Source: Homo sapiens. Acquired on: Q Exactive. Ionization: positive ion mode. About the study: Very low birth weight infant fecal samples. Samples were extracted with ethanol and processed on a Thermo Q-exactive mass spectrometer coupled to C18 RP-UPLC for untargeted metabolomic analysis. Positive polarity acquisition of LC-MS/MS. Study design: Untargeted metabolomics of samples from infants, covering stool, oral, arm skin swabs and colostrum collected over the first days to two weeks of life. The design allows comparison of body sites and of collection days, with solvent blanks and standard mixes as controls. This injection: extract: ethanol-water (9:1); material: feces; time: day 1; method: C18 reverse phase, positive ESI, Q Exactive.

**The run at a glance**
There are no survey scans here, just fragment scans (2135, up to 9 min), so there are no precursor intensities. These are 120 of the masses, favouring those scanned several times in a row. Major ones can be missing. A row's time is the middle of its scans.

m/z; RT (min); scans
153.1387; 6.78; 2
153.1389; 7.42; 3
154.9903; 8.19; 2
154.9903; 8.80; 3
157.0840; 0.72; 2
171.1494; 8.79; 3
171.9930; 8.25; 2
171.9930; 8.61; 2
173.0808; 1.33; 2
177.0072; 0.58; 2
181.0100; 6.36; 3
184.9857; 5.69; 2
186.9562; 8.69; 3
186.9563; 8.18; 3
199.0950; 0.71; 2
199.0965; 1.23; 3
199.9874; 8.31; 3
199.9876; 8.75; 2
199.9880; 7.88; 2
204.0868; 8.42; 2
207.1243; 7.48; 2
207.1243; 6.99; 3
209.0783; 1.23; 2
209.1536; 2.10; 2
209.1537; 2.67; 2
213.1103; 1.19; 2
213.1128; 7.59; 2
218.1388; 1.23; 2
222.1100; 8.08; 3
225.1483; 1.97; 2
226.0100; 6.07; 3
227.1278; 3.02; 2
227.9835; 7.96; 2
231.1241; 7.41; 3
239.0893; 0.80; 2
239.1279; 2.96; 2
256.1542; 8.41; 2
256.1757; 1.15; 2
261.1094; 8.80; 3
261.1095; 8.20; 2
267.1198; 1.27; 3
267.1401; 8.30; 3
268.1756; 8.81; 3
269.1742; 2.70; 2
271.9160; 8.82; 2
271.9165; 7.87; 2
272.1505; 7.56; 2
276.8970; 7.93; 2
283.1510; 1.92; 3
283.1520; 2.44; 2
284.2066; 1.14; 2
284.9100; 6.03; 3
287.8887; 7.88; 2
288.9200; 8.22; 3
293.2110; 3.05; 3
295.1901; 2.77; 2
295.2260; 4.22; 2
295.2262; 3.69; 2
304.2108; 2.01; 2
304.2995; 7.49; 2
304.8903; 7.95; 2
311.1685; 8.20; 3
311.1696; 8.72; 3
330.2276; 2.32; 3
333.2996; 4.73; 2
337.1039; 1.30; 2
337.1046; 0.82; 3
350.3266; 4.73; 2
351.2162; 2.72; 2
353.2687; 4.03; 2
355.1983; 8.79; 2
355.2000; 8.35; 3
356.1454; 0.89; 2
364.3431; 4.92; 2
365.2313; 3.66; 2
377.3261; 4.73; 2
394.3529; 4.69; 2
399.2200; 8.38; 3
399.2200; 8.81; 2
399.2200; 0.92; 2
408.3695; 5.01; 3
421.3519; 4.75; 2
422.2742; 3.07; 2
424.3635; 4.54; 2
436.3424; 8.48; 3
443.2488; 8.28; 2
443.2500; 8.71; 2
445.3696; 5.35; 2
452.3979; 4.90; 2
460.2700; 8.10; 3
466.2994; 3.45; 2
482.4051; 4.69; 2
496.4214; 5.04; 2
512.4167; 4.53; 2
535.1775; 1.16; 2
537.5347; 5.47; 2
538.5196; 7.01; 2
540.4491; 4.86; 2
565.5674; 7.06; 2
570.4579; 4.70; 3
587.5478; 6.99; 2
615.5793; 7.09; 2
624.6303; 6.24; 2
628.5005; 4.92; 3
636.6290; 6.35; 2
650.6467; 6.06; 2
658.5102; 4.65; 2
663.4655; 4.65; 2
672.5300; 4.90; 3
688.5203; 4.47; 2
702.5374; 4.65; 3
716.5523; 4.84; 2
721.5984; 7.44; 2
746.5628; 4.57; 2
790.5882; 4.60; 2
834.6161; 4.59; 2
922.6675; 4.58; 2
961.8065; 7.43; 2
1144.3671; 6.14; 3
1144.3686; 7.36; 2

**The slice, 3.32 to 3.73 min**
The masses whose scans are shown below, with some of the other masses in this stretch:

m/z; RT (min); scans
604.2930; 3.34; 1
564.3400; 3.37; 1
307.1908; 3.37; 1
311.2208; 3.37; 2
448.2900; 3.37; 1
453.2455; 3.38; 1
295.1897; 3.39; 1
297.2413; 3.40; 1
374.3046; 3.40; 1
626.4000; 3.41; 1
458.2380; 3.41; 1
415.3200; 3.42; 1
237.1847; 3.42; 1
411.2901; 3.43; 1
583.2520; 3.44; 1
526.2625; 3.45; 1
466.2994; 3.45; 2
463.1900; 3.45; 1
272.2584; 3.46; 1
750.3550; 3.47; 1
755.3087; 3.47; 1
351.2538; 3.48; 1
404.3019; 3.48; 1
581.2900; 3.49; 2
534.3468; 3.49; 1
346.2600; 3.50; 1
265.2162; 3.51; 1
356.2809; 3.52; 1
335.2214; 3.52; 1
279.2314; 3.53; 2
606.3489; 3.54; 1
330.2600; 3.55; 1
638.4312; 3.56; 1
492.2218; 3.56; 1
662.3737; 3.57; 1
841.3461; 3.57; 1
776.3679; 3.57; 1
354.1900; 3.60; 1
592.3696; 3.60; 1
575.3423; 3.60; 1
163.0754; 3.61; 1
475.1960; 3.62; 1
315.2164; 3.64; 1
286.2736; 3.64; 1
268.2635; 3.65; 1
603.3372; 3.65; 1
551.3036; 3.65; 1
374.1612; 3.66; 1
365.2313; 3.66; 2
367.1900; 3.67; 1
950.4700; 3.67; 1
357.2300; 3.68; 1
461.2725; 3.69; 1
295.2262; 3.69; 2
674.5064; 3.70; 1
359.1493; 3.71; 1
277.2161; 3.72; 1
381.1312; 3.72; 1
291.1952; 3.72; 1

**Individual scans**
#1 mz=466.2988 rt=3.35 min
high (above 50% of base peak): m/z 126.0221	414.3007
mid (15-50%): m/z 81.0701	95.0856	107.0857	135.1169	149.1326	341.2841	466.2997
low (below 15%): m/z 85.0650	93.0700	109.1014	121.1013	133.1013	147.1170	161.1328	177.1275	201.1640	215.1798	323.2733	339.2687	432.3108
Level 4: C26H44NO4S+.
Annotated peaks:
466.2997 = precursor
432.3108 = C26H42NO4+ (H2S lost)
414.3007 = C26H40NO3+
341.2841 = C24H37O+
339.2687 = C24H35O+
323.2733 = C24H35+
215.1798 = C16H23+
201.1640 = C15H21+
177.1275 = C12H17O+
161.1328 = C12H17+
149.1326 = C11H17+
147.1170 = C11H15+
135.1169 = C10H15+
133.1013 = C10H13+
126.0221 = C2H8NO3S+
121.1013 = C9H13+
109.1014 = C8H13+
107.0857 = C8H11+
95.0856 = C7H11+
93.0700 = C7H9+
85.0650 = C5H9O+
81.0701 = C6H9+

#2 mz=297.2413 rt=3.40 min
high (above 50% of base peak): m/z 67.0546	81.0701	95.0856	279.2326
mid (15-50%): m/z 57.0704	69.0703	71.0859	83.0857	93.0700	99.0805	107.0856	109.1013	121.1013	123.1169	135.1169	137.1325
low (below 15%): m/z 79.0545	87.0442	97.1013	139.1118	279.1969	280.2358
The ion is C18H33O3+.
Annotated peaks:
279.2326 = C18H31O2+ (H2O lost)
139.1118 = C9H15O+
137.1325 = C10H17+
135.1169 = C10H15+
123.1169 = C9H15+
121.1013 = C9H13+
109.1013 = C8H13+
107.0856 = C8H11+
99.0805 = C6H11O+
97.1013 = C7H13+
95.0856 = C7H11+
93.0700 = C7H9+
87.0442 = C4H7O2+
83.0857 = C6H11+
81.0701 = C6H9+
79.0545 = C6H7+
71.0859 = C5H11+
69.0703 = C5H9+
67.0546 = C5H7+
57.0704 = C4H9+

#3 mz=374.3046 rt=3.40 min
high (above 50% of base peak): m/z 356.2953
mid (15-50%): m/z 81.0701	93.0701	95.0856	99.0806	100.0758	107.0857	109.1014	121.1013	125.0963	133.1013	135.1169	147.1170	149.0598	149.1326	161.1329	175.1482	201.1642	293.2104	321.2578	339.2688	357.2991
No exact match. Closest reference: ChenoDeoxyCholic acid, CC(CCC(=O)O)C1CCC2C3C(O)CC4CC(O)CCC4(C)C3CCC12C ([M+H-H2O]+ 375.2894), shifted by -0.9840 (+HN -O). That gives C24H40NO2+. The formula is firmer than the structure.
Annotated peaks:
356.2953 = C24H38NO+ (H2O lost)
339.2688 = C24H35O+ (H2O + NH3 lost)
321.2578 = C24H33+ (2 H2O + NH3 lost)
201.1642 = C15H21+
175.1482 = C13H19+
161.1329 = C12H17+
149.1326 = C11H17+
147.1170 = C11H15+
135.1169 = C10H15+
133.1013 = C10H13+
121.1013 = C9H13+
109.1014 = C8H13+
107.0857 = C8H11+
100.0758 = C5H10NO+
95.0856 = C7H11+
93.0701 = C7H9+
81.0701 = C6H9+

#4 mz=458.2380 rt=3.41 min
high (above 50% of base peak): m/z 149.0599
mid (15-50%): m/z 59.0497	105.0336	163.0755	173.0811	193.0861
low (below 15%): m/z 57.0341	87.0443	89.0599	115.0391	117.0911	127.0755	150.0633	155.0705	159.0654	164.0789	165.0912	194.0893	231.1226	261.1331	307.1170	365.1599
Ion C22H36NO9+, likely [M+NH4]+ of C22H32O9; structure open. Class: Benzene and substituted derivatives.
Annotated peaks:
193.0861 = C11H13O3+
173.0811 = C8H13O4+
163.0755 = C10H11O2+
159.0654 = C7H11O4+
149.0599 = C9H9O2+
117.0911 = C6H13O2+
115.0391 = C5H7O3+
105.0336 = C7H5O+
89.0599 = C4H9O2+
59.0497 = C3H7O+

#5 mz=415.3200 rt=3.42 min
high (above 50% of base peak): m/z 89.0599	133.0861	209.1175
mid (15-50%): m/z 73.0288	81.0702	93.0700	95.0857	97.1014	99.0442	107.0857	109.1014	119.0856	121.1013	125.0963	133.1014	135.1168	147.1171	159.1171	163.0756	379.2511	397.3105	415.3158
The ion is C27H43O3+. Class: Steroids and steroid derivatives.
Annotated peaks:
397.3105 = C27H41O2+ (H2O lost)
209.1175 = C12H17O3+
163.0756 = C10H11O2+
159.1171 = C12H15+
147.1171 = C11H15+
135.1168 = C10H15+
133.1014 = C10H13+
125.0963 = C8H13O+
121.1013 = C9H13+
119.0856 = C9H11+
109.1014 = C8H13+
107.0857 = C8H11+
99.0442 = C5H7O2+
97.1014 = C7H13+
95.0857 = C7H11+
93.0700 = C7H9+
81.0702 = C6H9+
73.0288 = C3H5O2+

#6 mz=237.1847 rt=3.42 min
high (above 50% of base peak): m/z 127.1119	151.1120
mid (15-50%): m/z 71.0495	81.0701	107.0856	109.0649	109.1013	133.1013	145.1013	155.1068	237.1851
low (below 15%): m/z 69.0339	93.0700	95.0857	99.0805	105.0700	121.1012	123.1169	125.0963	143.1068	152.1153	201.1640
The ion is C15H25O2+.
Annotated peaks:
237.1851 = precursor
201.1640 = C15H21+ (2 H2O lost)
155.1068 = C9H15O2+ (C6H10 lost)
151.1120 = C10H15O+ (C5H10O lost)
143.1068 = C8H15O2+ (C7H10 lost)
133.1013 = C10H13+
127.1119 = C8H15O+
125.0963 = C8H13O+
123.1169 = C9H15+
121.1012 = C9H13+
109.1013 = C8H13+
109.0649 = C7H9O+
107.0856 = C8H11+
105.0700 = C8H9+
99.0805 = C6H11O+
95.0857 = C7H11+
93.0700 = C7H9+
81.0701 = C6H9+
71.0495 = C4H7O+
69.0339 = C4H5O+

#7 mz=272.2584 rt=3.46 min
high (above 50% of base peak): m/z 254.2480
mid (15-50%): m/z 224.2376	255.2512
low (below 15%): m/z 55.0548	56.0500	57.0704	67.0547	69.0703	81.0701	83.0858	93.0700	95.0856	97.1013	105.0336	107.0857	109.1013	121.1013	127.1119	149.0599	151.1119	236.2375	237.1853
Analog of SPB 17:1;O2; mass difference -14.0157, -CH2. So [M+H]+ of C16H33NO2. Treat the relationship as a lead only.
Annotated peaks:
254.2480 = C16H32NO+ (H2O lost)
236.2375 = C16H30N+ (2 H2O lost)
224.2376 = C15H30N+ (CH4O2 lost)
121.1013 = C9H13+
109.1013 = C8H13+
107.0857 = C8H11+
97.1013 = C7H13+
95.0856 = C7H11+
93.0700 = C7H9+
83.0858 = C6H11+
81.0701 = C6H9+
69.0703 = C5H9+
67.0547 = C5H7+
57.0704 = C4H9+
56.0500 = C3H6N+
55.0548 = C4H7+

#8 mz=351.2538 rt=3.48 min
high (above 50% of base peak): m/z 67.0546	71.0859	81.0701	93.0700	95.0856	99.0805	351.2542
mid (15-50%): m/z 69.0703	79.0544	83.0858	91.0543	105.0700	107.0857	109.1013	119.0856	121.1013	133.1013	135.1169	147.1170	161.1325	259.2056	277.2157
The ion is C21H35O4+.
Annotated peaks:
351.2542 = precursor
277.2157 = C18H29O2+ (C3H6O2 lost)
259.2056 = C18H27O+ (C3H8O3 lost)
161.1325 = C12H17+
147.1170 = C11H15+
135.1169 = C10H15+
133.1013 = C10H13+
121.1013 = C9H13+
119.0856 = C9H11+
109.1013 = C8H13+
107.0857 = C8H11+
105.0700 = C8H9+
99.0805 = C6H11O+
95.0856 = C7H11+
93.0700 = C7H9+
91.0543 = C7H7+
83.0858 = C6H11+
81.0701 = C6H9+
79.0544 = C6H7+
71.0859 = C5H11+
69.0703 = C5H9+
67.0546 = C5H7+

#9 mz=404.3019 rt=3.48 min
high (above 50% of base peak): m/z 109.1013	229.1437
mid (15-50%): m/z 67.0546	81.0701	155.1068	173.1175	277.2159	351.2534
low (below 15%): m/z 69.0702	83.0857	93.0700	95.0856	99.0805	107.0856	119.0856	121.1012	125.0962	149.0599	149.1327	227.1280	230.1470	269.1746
Ion C21H42NO6+, likely [M+NH4]+ of C21H38O6; structure open.
Annotated peaks:
351.2534 = C21H35O4+ (2 H2O + NH3 lost)
277.2159 = C18H29O2+
229.1437 = C12H21O4+
173.1175 = C9H17O3+
155.1068 = C9H15O2+
149.1327 = C11H17+
149.0599 = C9H9O2+
125.0962 = C8H13O+
121.1012 = C9H13+
119.0856 = C9H11+
109.1013 = C8H13+
107.0856 = C8H11+
99.0805 = C6H11O+
95.0856 = C7H11+
93.0700 = C7H9+
83.0857 = C6H11+
81.0701 = C6H9+
69.0702 = C5H9+
67.0546 = C5H7+

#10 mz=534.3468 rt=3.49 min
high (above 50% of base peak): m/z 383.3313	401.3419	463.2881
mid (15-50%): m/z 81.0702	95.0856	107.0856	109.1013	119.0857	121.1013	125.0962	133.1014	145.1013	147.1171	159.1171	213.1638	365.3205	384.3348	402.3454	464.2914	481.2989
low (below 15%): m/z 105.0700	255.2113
Ion C27H52NO7S+, likely [M+NH4]+ of C27H48O7S; structure open. Class: Steroids and steroid derivatives.
Annotated peaks:
481.2989 = C27H45O5S+ (2 H2O + NH3 lost)
463.2881 = C27H43O4S+
255.2113 = C19H27+
213.1638 = C16H21+
159.1171 = C12H15+
147.1171 = C11H15+
145.1013 = C11H13+
133.1014 = C10H13+
125.0962 = C8H13O+
121.1013 = C9H13+
119.0857 = C9H11+
109.1013 = C8H13+
107.0856 = C8H11+
105.0700 = C8H9+
95.0856 = C7H11+
81.0702 = C6H9+
Candidates for C27H48O7S [M+NH4]+, with the chance of each:
CC(CCCC(C)C1CCC2C3C(O)CC4CC(O)CCC4(C)C3CC(O)C12C)COS(=O)(=O)O (in silico) 13%
something else 87%

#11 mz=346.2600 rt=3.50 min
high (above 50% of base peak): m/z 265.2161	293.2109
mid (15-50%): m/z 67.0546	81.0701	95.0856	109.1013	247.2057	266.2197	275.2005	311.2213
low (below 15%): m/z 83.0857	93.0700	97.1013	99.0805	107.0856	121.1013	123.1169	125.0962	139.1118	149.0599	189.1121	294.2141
Ion C18H36NO5+, likely [M+NH4]+ of C18H32O5; structure open.
Annotated peaks:
311.2213 = C18H31O4+ (H2O + NH3 lost)
293.2109 = C18H29O3+ (2 H2O + NH3 lost)
275.2005 = C18H27O2+
265.2161 = C17H29O2+
247.2057 = C17H27O+
189.1121 = C9H17O4+
149.0599 = C9H9O2+
139.1118 = C9H15O+
125.0962 = C8H13O+
123.1169 = C9H15+
121.1013 = C9H13+
109.1013 = C8H13+
107.0856 = C8H11+
99.0805 = C6H11O+
97.1013 = C7H13+
95.0856 = C7H11+
93.0700 = C7H9+
83.0857 = C6H11+
81.0701 = C6H9+
67.0546 = C5H7+

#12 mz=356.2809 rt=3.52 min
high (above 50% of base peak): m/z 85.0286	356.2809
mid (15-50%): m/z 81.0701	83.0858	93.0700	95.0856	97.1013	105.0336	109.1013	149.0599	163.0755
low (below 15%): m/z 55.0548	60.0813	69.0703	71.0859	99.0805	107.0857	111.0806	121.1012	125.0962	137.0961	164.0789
[M+H]+ of CAR 13:1, C20H37NO4 (rule-based lipid annotation).
Annotated peaks:
356.2809 = precursor
163.0755 = C10H11O2+
149.0599 = C9H9O2+
137.0961 = C9H13O+
125.0962 = C8H13O+
121.1012 = C9H13+
111.0806 = C7H11O+
109.1013 = C8H13+
107.0857 = C8H11+
105.0336 = C7H5O+
99.0805 = C6H11O+
97.1013 = C7H13+
95.0856 = C7H11+
93.0700 = C7H9+
85.0286 = C4H5O2+
83.0858 = C6H11+
81.0701 = C6H9+
71.0859 = C5H11+
69.0703 = C5H9+
60.0813 = C3H10N+
55.0548 = C4H7+

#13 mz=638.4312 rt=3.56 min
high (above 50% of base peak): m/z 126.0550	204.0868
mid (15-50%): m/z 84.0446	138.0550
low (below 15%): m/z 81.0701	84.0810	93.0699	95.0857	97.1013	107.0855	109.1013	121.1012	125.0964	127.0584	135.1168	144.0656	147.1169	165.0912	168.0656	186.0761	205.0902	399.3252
The ion is C35H60NO9+.
Annotated peaks:
204.0868 = C8H14NO5+
186.0761 = C8H12NO4+
168.0656 = C8H10NO3+
144.0656 = C6H10NO3+
138.0550 = C7H8NO2+
126.0550 = C6H8NO2+
84.0446 = C4H6NO+

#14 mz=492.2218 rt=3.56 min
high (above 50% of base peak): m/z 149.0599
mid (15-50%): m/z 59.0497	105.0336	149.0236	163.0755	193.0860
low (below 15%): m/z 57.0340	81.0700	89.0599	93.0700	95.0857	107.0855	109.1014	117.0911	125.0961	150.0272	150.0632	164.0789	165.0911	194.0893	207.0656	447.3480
Ion C25H34NO9+, likely [M+NH4]+ of C25H30O9; structure open. Class: Benzene and substituted derivatives.
Annotated peaks:
193.0860 = C11H13O3+
163.0755 = C10H11O2+
149.0599 = C9H9O2+
149.0236 = C8H5O3+
117.0911 = C6H13O2+
105.0336 = C7H5O+
89.0599 = C4H9O2+
59.0497 = C3H7O+

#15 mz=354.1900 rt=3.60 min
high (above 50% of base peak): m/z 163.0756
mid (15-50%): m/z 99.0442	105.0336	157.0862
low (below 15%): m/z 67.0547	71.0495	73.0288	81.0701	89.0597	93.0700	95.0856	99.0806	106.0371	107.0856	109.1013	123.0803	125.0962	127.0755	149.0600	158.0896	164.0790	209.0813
Ion C18H28NO6+, likely [M+NH4]+ of C18H24O6; structure open. Class: Benzene and substituted derivatives.
Annotated peaks:
163.0756 = C10H11O2+
157.0862 = C8H13O3+
105.0336 = C7H5O+
99.0442 = C5H7O2+

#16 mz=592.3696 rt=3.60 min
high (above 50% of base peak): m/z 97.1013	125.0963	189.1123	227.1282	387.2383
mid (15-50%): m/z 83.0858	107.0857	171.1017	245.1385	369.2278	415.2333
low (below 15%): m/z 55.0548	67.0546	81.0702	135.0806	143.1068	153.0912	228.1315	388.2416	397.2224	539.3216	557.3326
Ion C29H54NO11+, likely [M+NH4]+ of C29H50O11; structure open.
Annotated peaks:
557.3326 = C29H49O10+ (H2O + NH3 lost)
539.3216 = C29H47O9+ (2 H2O + NH3 lost)
415.2333 = C21H35O8+
387.2383 = C20H35O7+
369.2278 = C20H33O6+
245.1385 = C12H21O5+
227.1282 = C12H19O4+
189.1123 = C9H17O4+
171.1017 = C9H15O3+
153.0912 = C9H13O2+
143.1068 = C8H15O2+
135.0806 = C9H11O+
125.0963 = C8H13O+
107.0857 = C8H11+
97.1013 = C7H13+
83.0858 = C6H11+
81.0702 = C6H9+
67.0546 = C5H7+
55.0548 = C4H7+

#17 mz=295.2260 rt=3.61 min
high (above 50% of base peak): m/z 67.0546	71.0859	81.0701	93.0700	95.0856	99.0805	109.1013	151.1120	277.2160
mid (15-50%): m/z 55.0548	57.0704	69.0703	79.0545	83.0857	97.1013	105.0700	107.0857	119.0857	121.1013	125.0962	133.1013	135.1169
The ion is C18H31O3+.
Annotated peaks:
277.2160 = C18H29O2+ (H2O lost)
151.1120 = C10H15O+
135.1169 = C10H15+
133.1013 = C10H13+
125.0962 = C8H13O+
121.1013 = C9H13+
119.0857 = C9H11+
109.1013 = C8H13+
107.0857 = C8H11+
105.0700 = C8H9+
99.0805 = C6H11O+
97.1013 = C7H13+
95.0856 = C7H11+
93.0700 = C7H9+
83.0857 = C6H11+
81.0701 = C6H9+
79.0545 = C6H7+
71.0859 = C5H11+
69.0703 = C5H9+
67.0546 = C5H7+
57.0704 = C4H9+
55.0548 = C4H7+

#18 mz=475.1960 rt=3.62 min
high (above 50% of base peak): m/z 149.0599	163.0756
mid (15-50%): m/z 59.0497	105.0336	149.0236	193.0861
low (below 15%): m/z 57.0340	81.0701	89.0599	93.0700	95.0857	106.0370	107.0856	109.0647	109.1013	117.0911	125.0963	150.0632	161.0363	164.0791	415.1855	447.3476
Elutes with scan 14, and together they fit one molecule, C25H30O9, as [M+NH4]+ there and [M+H]+ here. Tentatively O=C(OCCOCCOCCOCCOCCOC(=O)c1ccccc1)C(=O)c1ccccc1 or a related isomer (C25H30O9, [M+H]+).
Annotated peaks:
193.0861 = C11H13O3+
163.0756 = C10H11O2+
149.0599 = C9H9O2+
149.0236 = C8H5O3+
117.0911 = C6H13O2+
105.0336 = C7H5O+
95.0857 = C7H11+
89.0599 = C4H9O2+
59.0497 = C3H7O+
Candidates for C25H30O9 [M+H]+, with the chance of each:
O=C(OCCOCCOCCOCCOCCOC(=O)c1ccccc1)C(=O)c1ccccc1 16%
something else 84%

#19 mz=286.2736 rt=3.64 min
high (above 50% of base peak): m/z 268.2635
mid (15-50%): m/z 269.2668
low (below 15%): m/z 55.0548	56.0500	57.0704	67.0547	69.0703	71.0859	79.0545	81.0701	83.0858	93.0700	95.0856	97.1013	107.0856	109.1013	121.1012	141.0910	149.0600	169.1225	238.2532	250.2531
Ion C17H36NO2+, likely [M+H]+ of C17H35NO2; structure open. Class: Organooxygen compounds.
Annotated peaks:
268.2635 = C17H34NO+ (H2O lost)
250.2531 = C17H32N+ (2 H2O lost)
238.2532 = C16H32N+ (CH4O2 lost)
141.0910 = C8H13O2+
121.1012 = C9H13+
109.1013 = C8H13+
107.0856 = C8H11+
97.1013 = C7H13+
95.0856 = C7H11+
93.0700 = C7H9+
83.0858 = C6H11+
81.0701 = C6H9+
79.0545 = C6H7+
71.0859 = C5H11+
69.0703 = C5H9+
67.0547 = C5H7+
57.0704 = C4H9+
56.0500 = C3H6N+
55.0548 = C4H7+

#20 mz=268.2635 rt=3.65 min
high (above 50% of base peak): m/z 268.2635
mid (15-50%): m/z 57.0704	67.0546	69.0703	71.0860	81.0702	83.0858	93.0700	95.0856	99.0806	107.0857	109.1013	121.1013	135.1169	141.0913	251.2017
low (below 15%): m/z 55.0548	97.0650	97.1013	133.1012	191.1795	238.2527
Appears at about the same time as scan 19, and together they fit one molecule, C17H35NO2, as [M+H]+ there and [M+H-H2O]+ here. So this ion is probably C17H34NO+.
Annotated peaks:
268.2635 = precursor
238.2527 = C16H32N+ (CH2O lost)
191.1795 = C14H23+
135.1169 = C10H15+
133.1012 = C10H13+
121.1013 = C9H13+
109.1013 = C8H13+
107.0857 = C8H11+
99.0806 = C6H11O+
97.1013 = C7H13+
97.0650 = C6H9O+
95.0856 = C7H11+
93.0700 = C7H9+
83.0858 = C6H11+
81.0702 = C6H9+
71.0860 = C5H11+
69.0703 = C5H9+
67.0546 = C5H7+
57.0704 = C4H9+
55.0548 = C4H7+

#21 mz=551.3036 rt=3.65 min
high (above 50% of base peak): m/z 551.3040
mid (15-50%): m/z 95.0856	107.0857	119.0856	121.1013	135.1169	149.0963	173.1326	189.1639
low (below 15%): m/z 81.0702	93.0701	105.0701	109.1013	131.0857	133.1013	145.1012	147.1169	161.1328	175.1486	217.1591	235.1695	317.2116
Ion C30H47O7S+, likely [M+H]+ of C30H46O7S; structure open. Class: Prenol lipids.
Annotated peaks:
551.3040 = precursor
317.2116 = C20H29O3+
235.1695 = C15H23O2+
217.1591 = C15H21O+
189.1639 = C14H21+
175.1486 = C13H19+
173.1326 = C13H17+
161.1328 = C12H17+
149.0963 = C10H13O+
147.1169 = C11H15+
145.1012 = C11H13+
135.1169 = C10H15+
133.1013 = C10H13+
131.0857 = C10H11+
121.1013 = C9H13+
119.0856 = C9H11+
109.1013 = C8H13+
107.0857 = C8H11+
105.0701 = C8H9+
95.0856 = C7H11+
93.0701 = C7H9+
81.0702 = C6H9+
Candidates for C30H46O7S [M+H]+, with the chance of each:
CC1(C(=O)O)CCC2(C)CCC3(C)C(=CC(=O)C4C5(C)CCC(OS(=O)(=O)O)C(C)(C)C5CCC43C)C2C1 (in silico) 19%
something else 81%

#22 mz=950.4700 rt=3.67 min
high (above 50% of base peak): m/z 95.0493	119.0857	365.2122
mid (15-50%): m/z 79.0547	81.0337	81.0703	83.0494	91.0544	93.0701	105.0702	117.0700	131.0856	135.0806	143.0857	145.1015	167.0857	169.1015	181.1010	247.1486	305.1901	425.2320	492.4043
Small ions: 169.1015 C13H13+, 145.1015 C11H13+, 143.0857 C11H11+, 131.0856 C10H11+, 119.0857 C9H11+, 117.0700 C9H9+, 105.0702 C8H9+, 93.0701 C7H9+, 91.0544 C7H7+, 81.0703 C6H9+, 79.0547 C6H7+. Formula: undetermined. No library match.

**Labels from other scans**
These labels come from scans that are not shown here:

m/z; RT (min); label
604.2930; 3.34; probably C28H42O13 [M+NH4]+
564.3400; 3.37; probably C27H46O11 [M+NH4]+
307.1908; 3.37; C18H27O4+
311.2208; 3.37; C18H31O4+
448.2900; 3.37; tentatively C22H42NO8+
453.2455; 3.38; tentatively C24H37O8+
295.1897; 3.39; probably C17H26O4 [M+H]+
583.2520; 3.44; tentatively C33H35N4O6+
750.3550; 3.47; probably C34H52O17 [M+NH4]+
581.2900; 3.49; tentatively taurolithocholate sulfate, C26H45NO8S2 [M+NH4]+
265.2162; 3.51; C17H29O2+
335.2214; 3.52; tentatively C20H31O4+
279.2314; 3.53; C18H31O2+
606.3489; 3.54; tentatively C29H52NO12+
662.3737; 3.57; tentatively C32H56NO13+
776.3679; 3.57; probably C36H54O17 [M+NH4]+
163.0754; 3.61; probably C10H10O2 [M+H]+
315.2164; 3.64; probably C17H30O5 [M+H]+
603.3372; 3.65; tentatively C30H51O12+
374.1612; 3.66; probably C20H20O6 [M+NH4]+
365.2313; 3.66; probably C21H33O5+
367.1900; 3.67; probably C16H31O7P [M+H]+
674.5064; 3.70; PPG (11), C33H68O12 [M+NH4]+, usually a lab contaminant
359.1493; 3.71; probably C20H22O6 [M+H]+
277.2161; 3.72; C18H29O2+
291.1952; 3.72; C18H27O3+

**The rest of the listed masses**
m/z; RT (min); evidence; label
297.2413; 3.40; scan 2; C18H33O3+
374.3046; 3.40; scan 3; C24H40NO2+
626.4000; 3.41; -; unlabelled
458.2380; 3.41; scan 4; probably C22H32O9 [M+NH4]+
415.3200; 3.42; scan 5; C27H43O3+
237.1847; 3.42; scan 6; C15H25O2+
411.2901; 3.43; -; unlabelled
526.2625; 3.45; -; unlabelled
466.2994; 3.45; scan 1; C26H44NO4S+
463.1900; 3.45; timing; probably [M+Na]+ of the molecule that gives 458.2380 (C22H32O9)
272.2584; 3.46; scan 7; probably C16H33NO2 [M+H]+
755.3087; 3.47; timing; probably [M+Na]+ of the molecule that gives 750.3550 (C34H52O17)
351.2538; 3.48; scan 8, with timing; probably [M+H-2H2O]+ of the molecule that gives 404.3019 (C21H38O6)
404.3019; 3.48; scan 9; probably C21H38O6 [M+NH4]+
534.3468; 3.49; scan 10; probably C27H48O7S [M+NH4]+
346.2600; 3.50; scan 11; probably C18H32O5 [M+NH4]+
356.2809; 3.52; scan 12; CAR 13:1, C20H37NO4 [M+H]+
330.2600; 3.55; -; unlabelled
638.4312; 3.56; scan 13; C35H60NO9+
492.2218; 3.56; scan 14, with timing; probably [M+NH4]+ of the molecule that gives 475.1960 (C25H30O9), usually a lab contaminant
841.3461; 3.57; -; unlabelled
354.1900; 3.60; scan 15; probably C18H24O6 [M+NH4]+
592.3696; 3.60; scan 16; probably C29H50O11 [M+NH4]+
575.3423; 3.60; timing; probably [M+H]+ of the molecule that gives 592.3696 (C29H50O11)
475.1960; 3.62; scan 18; tentatively O=C(OCCOCCOCCOCCOCCOC(=O)c1ccccc1)C(=O)c1ccccc1 or an isomer, C25H30O9 [M+H]+, usually a lab contaminant
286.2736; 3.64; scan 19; probably C17H35NO2 [M+H]+
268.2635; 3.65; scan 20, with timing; probably [M+H-H2O]+ of the molecule that gives 286.2736 (C17H35NO2)
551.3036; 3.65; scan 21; probably C30H46O7S [M+H]+
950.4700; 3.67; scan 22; unlabelled
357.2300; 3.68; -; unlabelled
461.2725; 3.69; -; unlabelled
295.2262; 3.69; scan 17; C18H31O3+
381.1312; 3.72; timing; probably [M+Na]+ of the molecule that gives 359.1493 (C20H22O6)

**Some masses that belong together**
- At 3.41 min, 2 masses probably come from one molecule, C22H32O9: 458.2380 [M+NH4]+ and 463.1900 [M+Na]+.
- At 3.47 min, 2 masses probably come from one molecule, C34H52O17: 750.3550 [M+NH4]+ and 755.3087 [M+Na]+.
- At 3.48 min, 2 masses probably come from one molecule, C21H38O6: 404.3019 [M+NH4]+ and 351.2538 [M+H-2H2O]+.
- At 3.60 min, 2 masses probably come from one molecule, C29H50O11: 592.3696 [M+NH4]+ and 575.3423 [M+H]+.
- At 3.62 min, 2 masses probably come from one molecule, tentatively O=C(OCCOCCOCCOCCOCCOC(=O)c1ccccc1)C(=O)c1ccccc1 or an isomer (C25H30O9), usually a lab contaminant: 475.1960 [M+H]+ and 492.2218 [M+NH4]+.
- At 3.64 min, 2 masses probably come from one molecule, C17H35NO2: 286.2736 [M+H]+ and 268.2635 [M+H-H2O]+.
- At 3.71 min, 2 masses probably come from one molecule, C20H22O6: 359.1493 [M+H]+ and 381.1312 [M+Na]+.